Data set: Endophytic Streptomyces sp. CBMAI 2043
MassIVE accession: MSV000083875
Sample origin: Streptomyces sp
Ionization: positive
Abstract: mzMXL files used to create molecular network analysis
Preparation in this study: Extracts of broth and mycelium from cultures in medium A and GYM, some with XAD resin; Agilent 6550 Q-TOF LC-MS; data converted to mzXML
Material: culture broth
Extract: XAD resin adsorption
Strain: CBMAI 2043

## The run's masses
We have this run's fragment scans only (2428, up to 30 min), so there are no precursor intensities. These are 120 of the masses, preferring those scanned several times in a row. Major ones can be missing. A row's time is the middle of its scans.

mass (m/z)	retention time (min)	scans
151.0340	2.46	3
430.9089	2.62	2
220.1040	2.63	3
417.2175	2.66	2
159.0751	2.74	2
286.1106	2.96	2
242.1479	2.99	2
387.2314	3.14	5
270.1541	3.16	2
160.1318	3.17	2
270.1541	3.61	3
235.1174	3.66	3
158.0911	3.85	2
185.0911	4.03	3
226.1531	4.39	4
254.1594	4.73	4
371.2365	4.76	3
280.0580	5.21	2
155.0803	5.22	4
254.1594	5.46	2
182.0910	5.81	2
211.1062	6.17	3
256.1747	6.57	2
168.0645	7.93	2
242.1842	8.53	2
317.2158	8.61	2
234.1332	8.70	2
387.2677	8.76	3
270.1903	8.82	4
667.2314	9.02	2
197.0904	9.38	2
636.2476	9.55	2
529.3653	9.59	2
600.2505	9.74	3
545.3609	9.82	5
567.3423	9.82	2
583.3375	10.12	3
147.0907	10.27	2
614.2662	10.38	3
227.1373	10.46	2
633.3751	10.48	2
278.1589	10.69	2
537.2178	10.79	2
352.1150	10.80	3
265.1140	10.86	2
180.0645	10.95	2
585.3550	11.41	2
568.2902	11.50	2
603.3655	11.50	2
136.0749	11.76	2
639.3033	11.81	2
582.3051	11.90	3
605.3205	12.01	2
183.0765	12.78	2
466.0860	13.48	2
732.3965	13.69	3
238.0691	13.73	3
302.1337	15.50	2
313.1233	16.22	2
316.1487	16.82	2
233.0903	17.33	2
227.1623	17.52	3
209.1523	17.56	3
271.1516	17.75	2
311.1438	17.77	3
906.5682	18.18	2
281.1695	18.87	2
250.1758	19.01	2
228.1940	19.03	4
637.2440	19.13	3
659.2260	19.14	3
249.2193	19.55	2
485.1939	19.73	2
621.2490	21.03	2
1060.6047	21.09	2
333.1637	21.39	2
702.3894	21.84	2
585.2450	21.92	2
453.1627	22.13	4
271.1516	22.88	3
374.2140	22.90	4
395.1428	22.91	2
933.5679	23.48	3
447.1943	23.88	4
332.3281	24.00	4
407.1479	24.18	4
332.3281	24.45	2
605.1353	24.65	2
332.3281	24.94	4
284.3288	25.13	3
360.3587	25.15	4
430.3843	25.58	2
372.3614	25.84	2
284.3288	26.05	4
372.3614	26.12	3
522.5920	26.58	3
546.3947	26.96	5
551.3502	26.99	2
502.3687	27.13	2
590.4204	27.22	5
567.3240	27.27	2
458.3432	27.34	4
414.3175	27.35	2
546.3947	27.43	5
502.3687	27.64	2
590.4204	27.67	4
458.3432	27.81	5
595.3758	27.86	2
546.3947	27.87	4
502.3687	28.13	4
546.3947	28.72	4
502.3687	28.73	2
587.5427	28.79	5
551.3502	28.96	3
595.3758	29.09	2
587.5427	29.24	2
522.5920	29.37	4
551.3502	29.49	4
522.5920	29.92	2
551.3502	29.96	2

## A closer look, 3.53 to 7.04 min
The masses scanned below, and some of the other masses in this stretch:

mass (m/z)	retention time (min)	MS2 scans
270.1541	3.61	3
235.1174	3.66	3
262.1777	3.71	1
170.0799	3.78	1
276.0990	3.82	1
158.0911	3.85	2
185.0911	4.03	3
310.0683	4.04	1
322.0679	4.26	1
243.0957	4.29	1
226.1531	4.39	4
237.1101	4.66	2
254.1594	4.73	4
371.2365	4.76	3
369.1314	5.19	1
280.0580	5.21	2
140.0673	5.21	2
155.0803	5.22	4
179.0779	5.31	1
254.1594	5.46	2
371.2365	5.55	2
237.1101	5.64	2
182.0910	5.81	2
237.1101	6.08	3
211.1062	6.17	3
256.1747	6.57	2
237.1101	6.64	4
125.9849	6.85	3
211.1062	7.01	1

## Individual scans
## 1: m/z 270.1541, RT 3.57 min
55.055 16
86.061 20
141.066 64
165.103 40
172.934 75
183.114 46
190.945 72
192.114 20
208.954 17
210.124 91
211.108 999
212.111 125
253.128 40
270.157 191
C11H20N5O3+; most likely C11H19N5O3 as [M+H]+. No structure assigned. Class: Carboxylic acids and derivatives.
Peak formulas, by exact mass: 141.066 C6H9N2O2+ | 183.114 C9H15N2O2+ (C2H5N3O lost) | 210.124 C10H16N3O2+ (CH4N2O lost) | 211.108 C10H15N2O3+ (CH5N3 lost) | 253.128 C11H17N4O3+ (NH3 lost) | 270.157 C11H20N5O3+ precursor
Candidates for C11H19N5O3 [M+H]+, with the chance of each: N=C(N)NCCCC1NC(=O)C2CC(O)CN2C1=O (in silico) (15%) | NC(N)=NCCCC1NC2CCC(C(=O)O)N2C1=O (in silico) (3%) | something else (82%)

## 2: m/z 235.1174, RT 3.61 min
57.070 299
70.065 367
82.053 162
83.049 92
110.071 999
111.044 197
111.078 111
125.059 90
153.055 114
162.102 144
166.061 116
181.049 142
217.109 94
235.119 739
[M+H]+ of C11H14N4O2: Cyclo(his-pro), O=C1C(Cc2cnc[nH]2)N=C(O)C2CCCN12. Class: Carboxylic acids and derivatives.
Peak formulas, by exact mass: 57.070 C4H9+ | 70.065 C4H8N+ pyrrolinium (proline/pyrrolidine immonium) | 83.049 C5H7O+ | 110.071 C5H8N3+ histidine immonium | 111.044 C6H7O2+ | 125.059 C7H9O2+ | 162.102 C9H12N3+ (C2H3NO2 lost) | 166.061 C7H8N3O2+ (C4H7N lost) | 217.109 C11H13N4O+ (H2O lost) | 235.119 C11H15N4O2+ precursor
Candidates for C11H14N4O2 [M+H]+, with the chance of each: Cyclo(his-pro), O=C1C(Cc2cnc[nH]2)N=C(O)C2CCCN12 (100%) | something else (0%)

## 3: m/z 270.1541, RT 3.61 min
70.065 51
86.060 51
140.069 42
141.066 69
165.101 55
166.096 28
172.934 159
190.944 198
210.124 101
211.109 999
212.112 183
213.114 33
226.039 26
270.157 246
C11H20N5O3+; most likely C11H19N5O3 as [M+H]+. No structure assigned. Class: Carboxylic acids and derivatives.
Peak formulas, by exact mass: 70.065 C4H8N+ | 86.060 C4H8NO+ | 141.066 C6H9N2O2+ | 210.124 C10H16N3O2+ (CH4N2O lost) | 211.109 C10H15N2O3+ (CH5N3 lost) | 270.157 C11H20N5O3+ precursor
Candidates for C11H19N5O3 [M+H]+, with the chance of each: N=C(N)NCCCC1NC(=O)C2CC(O)CN2C1=O (in silico) (15%) | NC(N)=NCCCC1NC2CCC(C(=O)O)N2C1=O (in silico) (3%) | something else (82%)

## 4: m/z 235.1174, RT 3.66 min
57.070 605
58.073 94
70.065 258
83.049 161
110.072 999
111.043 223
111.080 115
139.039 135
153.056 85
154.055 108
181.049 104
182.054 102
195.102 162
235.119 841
[M+H]+ of C11H14N4O2: Cyclo(his-pro), O=C1C(Cc2cnc[nH]2)N=C(O)C2CCCN12. Class: Carboxylic acids and derivatives.
Peak formulas, by exact mass: 57.070 C4H9+ | 70.065 C4H8N+ pyrrolinium (proline/pyrrolidine immonium) | 83.049 C5H7O+ | 110.072 C5H8N3+ histidine immonium | 111.043 C6H7O2+ | 111.080 C7H11O+ | 235.119 C11H15N4O2+ precursor
Candidates for C11H14N4O2 [M+H]+, with the chance of each: Cyclo(his-pro), O=C1C(Cc2cnc[nH]2)N=C(O)C2CCCN12 (100%) | something else (0%)

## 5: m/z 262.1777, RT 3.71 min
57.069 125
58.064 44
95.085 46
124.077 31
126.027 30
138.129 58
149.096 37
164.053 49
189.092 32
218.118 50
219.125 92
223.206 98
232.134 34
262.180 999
Ion formula probably C16H24NO2+.

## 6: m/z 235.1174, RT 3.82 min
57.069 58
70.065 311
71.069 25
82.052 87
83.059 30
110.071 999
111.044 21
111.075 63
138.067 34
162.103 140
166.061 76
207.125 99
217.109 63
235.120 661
Ion formula C11H15N4O2+; adduct and structure open. Class: Carboxylic acids and derivatives.
Peak formulas, by exact mass: 57.069 C4H9+ | 70.065 C4H8N+ | 110.071 C5H8N3+ | 162.103 C9H12N3+ (C2H3NO2 lost) | 166.061 C7H8N3O2+ (C4H7N lost) | 207.125 C10H15N4O+ (CO lost) | 217.109 C11H13N4O+ (H2O lost) | 235.120 C11H15N4O2+ precursor

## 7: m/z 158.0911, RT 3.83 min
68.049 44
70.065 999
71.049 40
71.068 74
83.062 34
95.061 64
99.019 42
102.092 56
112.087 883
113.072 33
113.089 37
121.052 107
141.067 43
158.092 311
C6H12N3O2+; most likely C6H11N3O2 as [M+H]+. No structure assigned. Class: Carboxylic acids and derivatives.
Peak formulas, by exact mass: 68.049 C4H6N+ (C2H6N2O2 lost) | 70.065 C4H8N+ (C2H4N2O2 lost) | 71.049 C4H7O+ (C2H5N3O lost) | 95.061 C5H7N2+ (CH5NO2 lost) | 99.019 C3H3N2O2+ (C3H9N lost) | 102.092 C5H12NO+ (CN2O lost) | 112.087 C5H10N3+ (CH2O2 lost) | 158.092 C6H12N3O2+ precursor
Candidates for C6H11N3O2 [M+H]+, with the chance of each: 2-amino-5-(cyanoamino)pentanoic acid, N#CNCCCC(N)C(=O)O (30%) | NC1=NCCCC(C(=O)O)N1 (23%) | 2-amino-2-(propyliminomethylimino)acetic acid, CCCN=CN=C(N)C(=O)O (4%) | something else (43%)

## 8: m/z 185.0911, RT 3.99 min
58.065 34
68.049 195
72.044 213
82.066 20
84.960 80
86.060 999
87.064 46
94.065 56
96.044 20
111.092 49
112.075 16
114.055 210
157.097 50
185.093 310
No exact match. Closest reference: cyclo(L-Leu-L-4-Hyp), CC(C)CC1NC(=O)C2CC(O)CN2C1=O ([M+H]+ 227.1390), shifted by -42.0470 (-C3H6). (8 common, 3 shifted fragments) Likely C8H12N2O3, observed as [M+H]+. The link is tentative.
Peak formulas, by exact mass: 58.065 C3H8N+ | 68.049 C4H6N+ | 72.044 C3H6NO+ | 82.066 C5H8N+ | 86.060 C4H8NO+ (C4H5NO2 lost) | 94.065 C6H8N+ (C2H5NO3 lost) | 111.092 C6H11N2+ (C2H2O3 lost) | 114.055 C5H8NO2+ (C3H5NO lost) | 157.097 C7H13N2O2+ (CO lost) | 185.093 C8H13N2O3+ precursor

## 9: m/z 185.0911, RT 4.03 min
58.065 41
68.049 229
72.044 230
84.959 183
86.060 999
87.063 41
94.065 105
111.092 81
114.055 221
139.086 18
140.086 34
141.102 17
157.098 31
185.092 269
C8H13N2O3+; most likely C8H12N2O3 as [M+H]+. No structure assigned. A better scan would help confirm this.
Peak formulas, by exact mass: 58.065 C3H8N+ | 68.049 C4H6N+ | 72.044 C3H6NO+ | 86.060 C4H8NO+ (C4H5NO2 lost) | 94.065 C6H8N+ (C2H5NO3 lost) | 111.092 C6H11N2+ (C2H2O3 lost) | 114.055 C5H8NO2+ (C3H5NO lost) | 185.092 C8H13N2O3+ precursor
Candidates for C8H12N2O3 [M+H]+, with the chance of each: S,R,R-cyclo(Ala, OHPro), CC1N=C(O)C2CC(O)CN2C1=O (24%) | something else (76%)

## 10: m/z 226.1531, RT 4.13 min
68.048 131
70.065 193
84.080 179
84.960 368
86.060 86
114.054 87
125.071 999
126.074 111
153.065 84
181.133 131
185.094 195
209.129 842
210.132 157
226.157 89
Ion formula C11H20N3O2+; adduct and structure open.
Peak formulas, by exact mass: 70.065 C4H8N+ | 84.080 C5H10N+ | 86.060 C4H8NO+ | 114.054 C5H8NO2+ | 125.071 C6H9N2O+ | 209.129 C11H17N2O2+ (NH3 lost) | 226.157 C11H20N3O2+ precursor

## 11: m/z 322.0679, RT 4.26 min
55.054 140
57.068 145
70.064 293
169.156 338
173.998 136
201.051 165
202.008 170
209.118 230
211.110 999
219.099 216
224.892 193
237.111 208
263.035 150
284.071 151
Fragments with one fitting formula: 70.064 C4H8N+, 55.054 C4H7+.

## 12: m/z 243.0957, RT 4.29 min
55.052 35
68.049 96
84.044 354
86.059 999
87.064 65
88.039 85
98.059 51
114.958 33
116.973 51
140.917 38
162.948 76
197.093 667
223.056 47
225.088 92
C10H15N2O5+; most likely C10H14N2O5 as [M+H]+. No structure assigned. Class: Carboxylic acids and derivatives.
Peak formulas, by exact mass: 68.049 C4H6N+ | 84.044 C4H6NO+ | 86.059 C4H8NO+ | 88.039 C3H6NO2+ | 197.093 C9H13N2O3+ (CH2O2 lost) | 225.088 C10H13N2O4+ (H2O lost)
Candidates for C10H14N2O5 [M+H]+, with the chance of each: O=C(O)CCC1NC(=O)C2CC(O)CN2C1=O (in silico) (20%) | something else (80%)

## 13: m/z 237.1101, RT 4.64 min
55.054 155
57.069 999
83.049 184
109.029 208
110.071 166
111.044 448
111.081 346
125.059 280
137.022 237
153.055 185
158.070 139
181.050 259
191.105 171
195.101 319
Ion formula C13H17O4+; adduct and structure open.
Peak formulas, by exact mass: 55.054 C4H7+ | 57.069 C4H9+ | 83.049 C5H7O+ | 109.029 C6H5O2+ | 111.044 C6H7O2+ | 111.081 C7H11O+ | 125.059 C7H9O2+ | 153.055 C8H9O3+ (C5H8O lost) | 181.050 C9H9O4+ (C4H8 lost) | 195.101 C11H15O3+ (C2H2O lost)

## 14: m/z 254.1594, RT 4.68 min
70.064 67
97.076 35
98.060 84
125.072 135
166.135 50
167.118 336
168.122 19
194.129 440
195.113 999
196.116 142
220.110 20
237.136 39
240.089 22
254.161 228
C11H20N5O2+; most likely C11H19N5O2 as [M+H]+. No structure assigned. Class: Carboxylic acids and derivatives.
Peak formulas, by exact mass: 70.064 C4H8N+ | 98.060 C5H8NO+ | 125.072 C6H9N2O+ | 167.118 C9H15N2O+ (C2H5N3O lost) | 194.129 C10H16N3O+ (CH4N2O lost) | 195.113 C10H15N2O2+ (CH5N3 lost) | 254.161 C11H20N5O2+ precursor
Candidates for C11H19N5O2 [M+H]+, with the chance of each: Verpacamide A, NC(N)=NCCCC1NC(=O)C2CCCN2C1=O (36%) | something else (64%)

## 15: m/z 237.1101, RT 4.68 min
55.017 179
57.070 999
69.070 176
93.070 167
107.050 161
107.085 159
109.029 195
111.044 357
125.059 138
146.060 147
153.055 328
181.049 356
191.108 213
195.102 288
Ion formula C13H17O4+; adduct and structure open.
Peak formulas, by exact mass: 57.070 C4H9+ | 69.070 C5H9+ | 93.070 C7H9+ | 107.050 C7H7O+ | 107.085 C8H11+ | 109.029 C6H5O2+ | 111.044 C6H7O2+ | 125.059 C7H9O2+ | 153.055 C8H9O3+ (C5H8O lost) | 181.049 C9H9O4+ (C4H8 lost) | 191.108 C12H15O2+ (CH2O2 lost) | 195.102 C11H15O3+ (C2H2O lost)

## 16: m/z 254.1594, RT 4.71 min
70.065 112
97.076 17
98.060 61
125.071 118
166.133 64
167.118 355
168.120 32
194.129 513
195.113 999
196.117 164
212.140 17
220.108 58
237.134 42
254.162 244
C11H20N5O2+; most likely C11H19N5O2 as [M+H]+. No structure assigned. Class: Carboxylic acids and derivatives.
Peak formulas, by exact mass: 70.065 C4H8N+ | 98.060 C5H8NO+ | 125.071 C6H9N2O+ | 166.133 C9H16N3+ (C2H4N2O2 lost) | 167.118 C9H15N2O+ (C2H5N3O lost) | 194.129 C10H16N3O+ (CH4N2O lost) | 195.113 C10H15N2O2+ (CH5N3 lost) | 237.134 C11H17N4O2+ (NH3 lost) | 254.162 C11H20N5O2+ precursor
Candidates for C11H19N5O2 [M+H]+, with the chance of each: Verpacamide A, NC(N)=NCCCC1NC(=O)C2CCCN2C1=O (35%) | something else (65%)

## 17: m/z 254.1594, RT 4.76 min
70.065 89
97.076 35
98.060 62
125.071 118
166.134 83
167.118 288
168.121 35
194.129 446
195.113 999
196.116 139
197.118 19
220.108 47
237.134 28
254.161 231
C11H20N5O2+; most likely C11H19N5O2 as [M+H]+. No structure assigned. Class: Carboxylic acids and derivatives.
Peak formulas, by exact mass: 70.065 C4H8N+ | 98.060 C5H8NO+ | 125.071 C6H9N2O+ | 166.134 C9H16N3+ (C2H4N2O2 lost) | 167.118 C9H15N2O+ (C2H5N3O lost) | 194.129 C10H16N3O+ (CH4N2O lost) | 195.113 C10H15N2O2+ (CH5N3 lost) | 254.161 C11H20N5O2+ precursor
Candidates for C11H19N5O2 [M+H]+, with the chance of each: Verpacamide A, NC(N)=NCCCC1NC(=O)C2CCCN2C1=O (35%) | something else (65%)

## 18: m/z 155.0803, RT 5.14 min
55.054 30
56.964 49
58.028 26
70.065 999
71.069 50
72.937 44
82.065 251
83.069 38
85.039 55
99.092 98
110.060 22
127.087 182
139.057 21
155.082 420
[M+H]+ of C7H10N2O2; probably Cyclo-prolylglycine, O=C1NCC(=O)N2CCCC12 or a near isomer. Class: Carboxylic acids and derivatives.
Peak formulas, by exact mass: 70.065 C4H8N+ (C3H3NO2 lost) | 82.065 C5H8N+ (C2H3NO2 lost) | 85.039 C3H5N2O+ (C4H6O lost) | 99.092 C5H11N2+ (C2O2 lost) | 127.087 C6H11N2O+ (CO lost) | 155.082 C7H11N2O2+ precursor

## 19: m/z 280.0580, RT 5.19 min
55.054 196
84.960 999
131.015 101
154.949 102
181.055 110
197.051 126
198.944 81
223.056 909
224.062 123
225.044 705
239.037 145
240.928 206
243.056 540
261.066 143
Fragments with one fitting formula: 55.054 C4H7+.

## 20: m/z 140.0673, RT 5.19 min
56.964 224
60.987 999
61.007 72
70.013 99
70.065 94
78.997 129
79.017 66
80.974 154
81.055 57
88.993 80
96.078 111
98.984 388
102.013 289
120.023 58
Ion formula probably C5H11NNaO2+. The call may need more than this one scan. Much of the strong signal is not assigned to this ion.

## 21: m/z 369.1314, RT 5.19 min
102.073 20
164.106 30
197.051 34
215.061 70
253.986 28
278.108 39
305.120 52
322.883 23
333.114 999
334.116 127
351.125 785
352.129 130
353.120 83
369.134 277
Losses from the precursor: H2O to 351.125, 2 H2O to 333.114. Candidate ion formulas, none certain: C19H18FN4O3+ 0.45.

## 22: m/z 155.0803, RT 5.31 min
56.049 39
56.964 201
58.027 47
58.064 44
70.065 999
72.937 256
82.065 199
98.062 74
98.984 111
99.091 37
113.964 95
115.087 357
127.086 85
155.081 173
Ion formula C7H11N2O2+; adduct and structure open. Class: Carboxylic acids and derivatives.
Peak formulas, by exact mass: 58.064 C3H8N+ (C4H3NO2 lost) | 70.065 C4H8N+ (C3H3NO2 lost) | 82.065 C5H8N+ (C2H3NO2 lost) | 127.086 C6H11N2O+ (CO lost) | 155.081 C7H11N2O2+ precursor
Candidates for C7H10N2O2 [M+H]+, with the chance of each: Cyclo-prolylglycine, O=C1NCC(=O)N2CCCC12 (34%) | 3-prop-2-enylpiperazine-2,5-dione, C=CCC1NC(=O)CNC1=O (5%) | 3-propan-2-ylidenepiperazine-2,5-dione, CC(C)=C1NC(=O)CNC1=O (3%) | something else (58%)

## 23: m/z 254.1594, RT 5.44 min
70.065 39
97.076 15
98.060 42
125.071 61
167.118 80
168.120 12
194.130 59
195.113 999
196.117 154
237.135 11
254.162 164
C11H20N5O2+; most likely C11H19N5O2 as [M+H]+. No structure assigned. Class: Carboxylic acids and derivatives.
Peak formulas, by exact mass: 98.060 C5H8NO+ | 125.071 C6H9N2O+ | 167.118 C9H15N2O+ (C2H5N3O lost) | 194.130 C10H16N3O+ (CH4N2O lost) | 195.113 C10H15N2O2+ (CH5N3 lost) | 254.162 C11H20N5O2+ precursor
Candidates for C11H19N5O2 [M+H]+, with the chance of each: Verpacamide A, NC(N)=NCCCC1NC(=O)C2CCCN2C1=O (51%) | something else (49%)

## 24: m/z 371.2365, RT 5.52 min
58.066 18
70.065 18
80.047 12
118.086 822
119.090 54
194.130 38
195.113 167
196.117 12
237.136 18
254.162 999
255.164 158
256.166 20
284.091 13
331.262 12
Fragments with one fitting formula: 118.086 C5H12NO2+.

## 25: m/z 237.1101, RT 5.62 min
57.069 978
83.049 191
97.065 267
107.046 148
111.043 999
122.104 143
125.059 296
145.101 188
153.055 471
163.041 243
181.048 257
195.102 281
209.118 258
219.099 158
Ion formula C13H17O4+; adduct and structure open.
Peak formulas, by exact mass: 57.069 C4H9+ | 83.049 C5H7O+ | 97.065 C6H9O+ | 111.043 C6H7O2+ | 125.059 C7H9O2+ | 145.101 C11H13+ (C2H4O4 lost) | 153.055 C8H9O3+ (C5H8O lost) | 195.102 C11H15O3+ (C2H2O lost) | 209.118 C12H17O3+ (CO lost)

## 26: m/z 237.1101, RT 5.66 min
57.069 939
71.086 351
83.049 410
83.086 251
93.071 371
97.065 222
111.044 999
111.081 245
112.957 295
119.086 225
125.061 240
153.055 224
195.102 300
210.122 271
Ion formula C13H17O4+; adduct and structure open.
Peak formulas, by exact mass: 71.086 C5H11+ | 83.049 C5H7O+ | 83.086 C6H11+ | 93.071 C7H9+ | 97.065 C6H9O+ | 111.044 C6H7O2+ | 111.081 C7H11O+ | 119.086 C9H11+ | 153.055 C8H9O3+ (C5H8O lost) | 195.102 C11H15O3+ (C2H2O lost)

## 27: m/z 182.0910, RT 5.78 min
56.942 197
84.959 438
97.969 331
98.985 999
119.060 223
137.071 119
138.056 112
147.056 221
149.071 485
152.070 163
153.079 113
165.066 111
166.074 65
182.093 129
C8H12N3O2+; most likely C8H11N3O2 as [M+H]+. No structure assigned. Much of the strong signal is not assigned to this ion.

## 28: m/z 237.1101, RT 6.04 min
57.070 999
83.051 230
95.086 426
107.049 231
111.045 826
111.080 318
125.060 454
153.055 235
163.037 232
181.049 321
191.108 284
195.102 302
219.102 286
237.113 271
Ion formula C13H17O4+; adduct and structure open.
Peak formulas, by exact mass: 57.070 C4H9+ | 95.086 C7H11+ | 107.049 C7H7O+ | 111.045 C6H7O2+ | 111.080 C7H11O+ | 125.060 C7H9O2+ | 153.055 C8H9O3+ (C5H8O lost) | 191.108 C12H15O2+ (CH2O2 lost) | 195.102 C11H15O3+ (C2H2O lost) | 219.102 C13H15O3+ (H2O lost) | 237.113 C13H17O4+ precursor
Candidates for C13H16O4 [M+H]+, with the chance of each: COc1cc2c(cc1OC)C(=O)CC(C)(C)O2 (18%) | CC(=O)c1cc(O)c(O)c(C(=O)CC(C)C)c1 (in silico) (3%) | something else (79%)

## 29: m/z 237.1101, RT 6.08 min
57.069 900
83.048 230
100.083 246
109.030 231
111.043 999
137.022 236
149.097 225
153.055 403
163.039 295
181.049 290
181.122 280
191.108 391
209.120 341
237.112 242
Ion formula C13H17O4+; adduct and structure open.
Peak formulas, by exact mass: 57.069 C4H9+ | 83.048 C5H7O+ | 111.043 C6H7O2+ | 137.022 C7H5O3+ | 149.097 C10H13O+ (C3H4O3 lost) | 153.055 C8H9O3+ (C5H8O lost) | 163.039 C9H7O3+ (C4H10O lost) | 181.049 C9H9O4+ (C4H8 lost) | 181.122 C11H17O2+ (C2O2 lost) | 237.112 C13H17O4+ precursor

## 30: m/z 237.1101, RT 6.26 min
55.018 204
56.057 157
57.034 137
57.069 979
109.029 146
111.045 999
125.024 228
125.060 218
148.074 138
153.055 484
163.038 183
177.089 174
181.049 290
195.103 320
Ion formula C13H17O4+; adduct and structure open.
Peak formulas, by exact mass: 55.018 C3H3O+ | 57.034 C3H5O+ | 57.069 C4H9+ | 109.029 C6H5O2+ | 111.045 C6H7O2+ | 125.024 C6H5O3+ | 125.060 C7H9O2+ | 153.055 C8H9O3+ (C5H8O lost) | 181.049 C9H9O4+ (C4H8 lost) | 195.103 C11H15O3+ (C2H2O lost)

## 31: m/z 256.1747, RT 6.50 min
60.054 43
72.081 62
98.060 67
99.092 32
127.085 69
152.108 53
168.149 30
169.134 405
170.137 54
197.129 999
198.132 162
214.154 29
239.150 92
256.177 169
C11H22N5O2+; most likely C11H21N5O2 as [M+H]+. No structure assigned. Class: Carboxylic acids and derivatives.
Peak formulas, by exact mass: 72.081 C4H10N+ | 98.060 C5H8NO+ | 152.108 C9H14NO+ | 169.134 C9H17N2O+ (C2H5N3O lost) | 197.129 C10H17N2O2+ (CH5N3 lost) | 239.150 C11H19N4O2+ (NH3 lost) | 256.177 C11H22N5O2+ precursor
Candidates for C11H21N5O2 [M+H]+, with the chance of each: CC(C)C1NC(=O)C(CCCNC(=N)N)NC1=O (in silico) (18%) | something else (82%)

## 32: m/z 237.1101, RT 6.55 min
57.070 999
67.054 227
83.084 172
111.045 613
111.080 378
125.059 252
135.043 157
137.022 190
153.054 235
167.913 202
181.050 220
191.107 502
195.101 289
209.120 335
Ion formula C13H17O4+; adduct and structure open.
Peak formulas, by exact mass: 57.070 C4H9+ | 67.054 C5H7+ | 111.045 C6H7O2+ | 111.080 C7H11O+ | 125.059 C7H9O2+ | 153.054 C8H9O3+ (C5H8O lost) | 181.050 C9H9O4+ (C4H8 lost) | 191.107 C12H15O2+ (CH2O2 lost) | 195.101 C11H15O3+ (C2H2O lost)

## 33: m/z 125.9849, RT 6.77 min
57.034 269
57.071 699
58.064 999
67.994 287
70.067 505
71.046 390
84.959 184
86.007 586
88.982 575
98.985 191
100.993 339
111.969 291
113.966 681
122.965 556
Not annotated.

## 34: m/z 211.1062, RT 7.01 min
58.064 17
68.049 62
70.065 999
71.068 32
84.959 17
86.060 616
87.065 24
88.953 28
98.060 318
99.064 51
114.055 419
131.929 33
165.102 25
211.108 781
Tentatively Cyclic-Pro-hyp, O=C1C2CC(O)CN2C(=O)C2CCCN12 or a related isomer (C10H14N2O3, [M+H]+). Class: Carboxylic acids and derivatives.
Peak formulas, by exact mass: 68.049 C4H6N+ | 70.065 C4H8N+ | 86.060 C4H8NO+ | 98.060 C5H8NO+ | 114.055 C5H8NO2+ (C5H7NO lost) | 211.108 C10H15N2O3+ precursor

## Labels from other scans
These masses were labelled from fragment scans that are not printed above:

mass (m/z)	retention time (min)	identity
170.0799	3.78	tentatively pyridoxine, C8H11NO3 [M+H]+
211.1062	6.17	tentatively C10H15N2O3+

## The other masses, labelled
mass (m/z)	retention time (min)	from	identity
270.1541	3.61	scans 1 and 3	probably C11H19N5O3 [M+H]+
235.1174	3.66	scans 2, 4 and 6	Cyclo(his-pro), C11H14N4O2 [M+H]+
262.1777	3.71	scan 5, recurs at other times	tentatively C16H24NO2+ (perhaps background, or a peak's tail)
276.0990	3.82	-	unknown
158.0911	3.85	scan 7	probably C6H11N3O2 [M+H]+
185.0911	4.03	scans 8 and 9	probably C8H12N2O3 [M+H]+
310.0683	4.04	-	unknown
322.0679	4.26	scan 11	unknown
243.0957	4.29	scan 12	probably C10H14N2O5 [M+H]+
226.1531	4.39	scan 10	C11H20N3O2+
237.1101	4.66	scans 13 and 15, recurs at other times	C13H17O4+ (perhaps background, or a peak's tail)
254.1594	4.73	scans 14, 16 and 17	probably C11H19N5O2 [M+H]+
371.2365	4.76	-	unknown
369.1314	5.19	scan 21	unknown
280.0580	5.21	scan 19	unknown
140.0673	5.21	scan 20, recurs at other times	tentatively C5H11NNaO2+ (the spectrum may be mixed) (perhaps background, or a peak's tail)
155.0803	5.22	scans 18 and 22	likely Cyclo-prolylglycine or an isomer, C7H10N2O2 [M+H]+
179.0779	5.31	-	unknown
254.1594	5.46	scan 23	probably C11H19N5O2 [M+H]+
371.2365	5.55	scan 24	unknown
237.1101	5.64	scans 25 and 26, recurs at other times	C13H17O4+ (perhaps background, or a peak's tail)
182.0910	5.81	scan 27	probably C8H11N3O2 [M+H]+ (the spectrum may be mixed)
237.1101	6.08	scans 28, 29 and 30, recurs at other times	C13H17O4+ (perhaps background, or a peak's tail)
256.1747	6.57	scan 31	probably C11H21N5O2 [M+H]+
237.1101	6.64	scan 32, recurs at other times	C13H17O4+ (perhaps background, or a peak's tail)
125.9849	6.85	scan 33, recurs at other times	unknown (perhaps background, or a peak's tail)
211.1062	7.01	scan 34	tentatively Cyclic-Pro-hyp or an isomer, C10H14N2O3 [M+H]+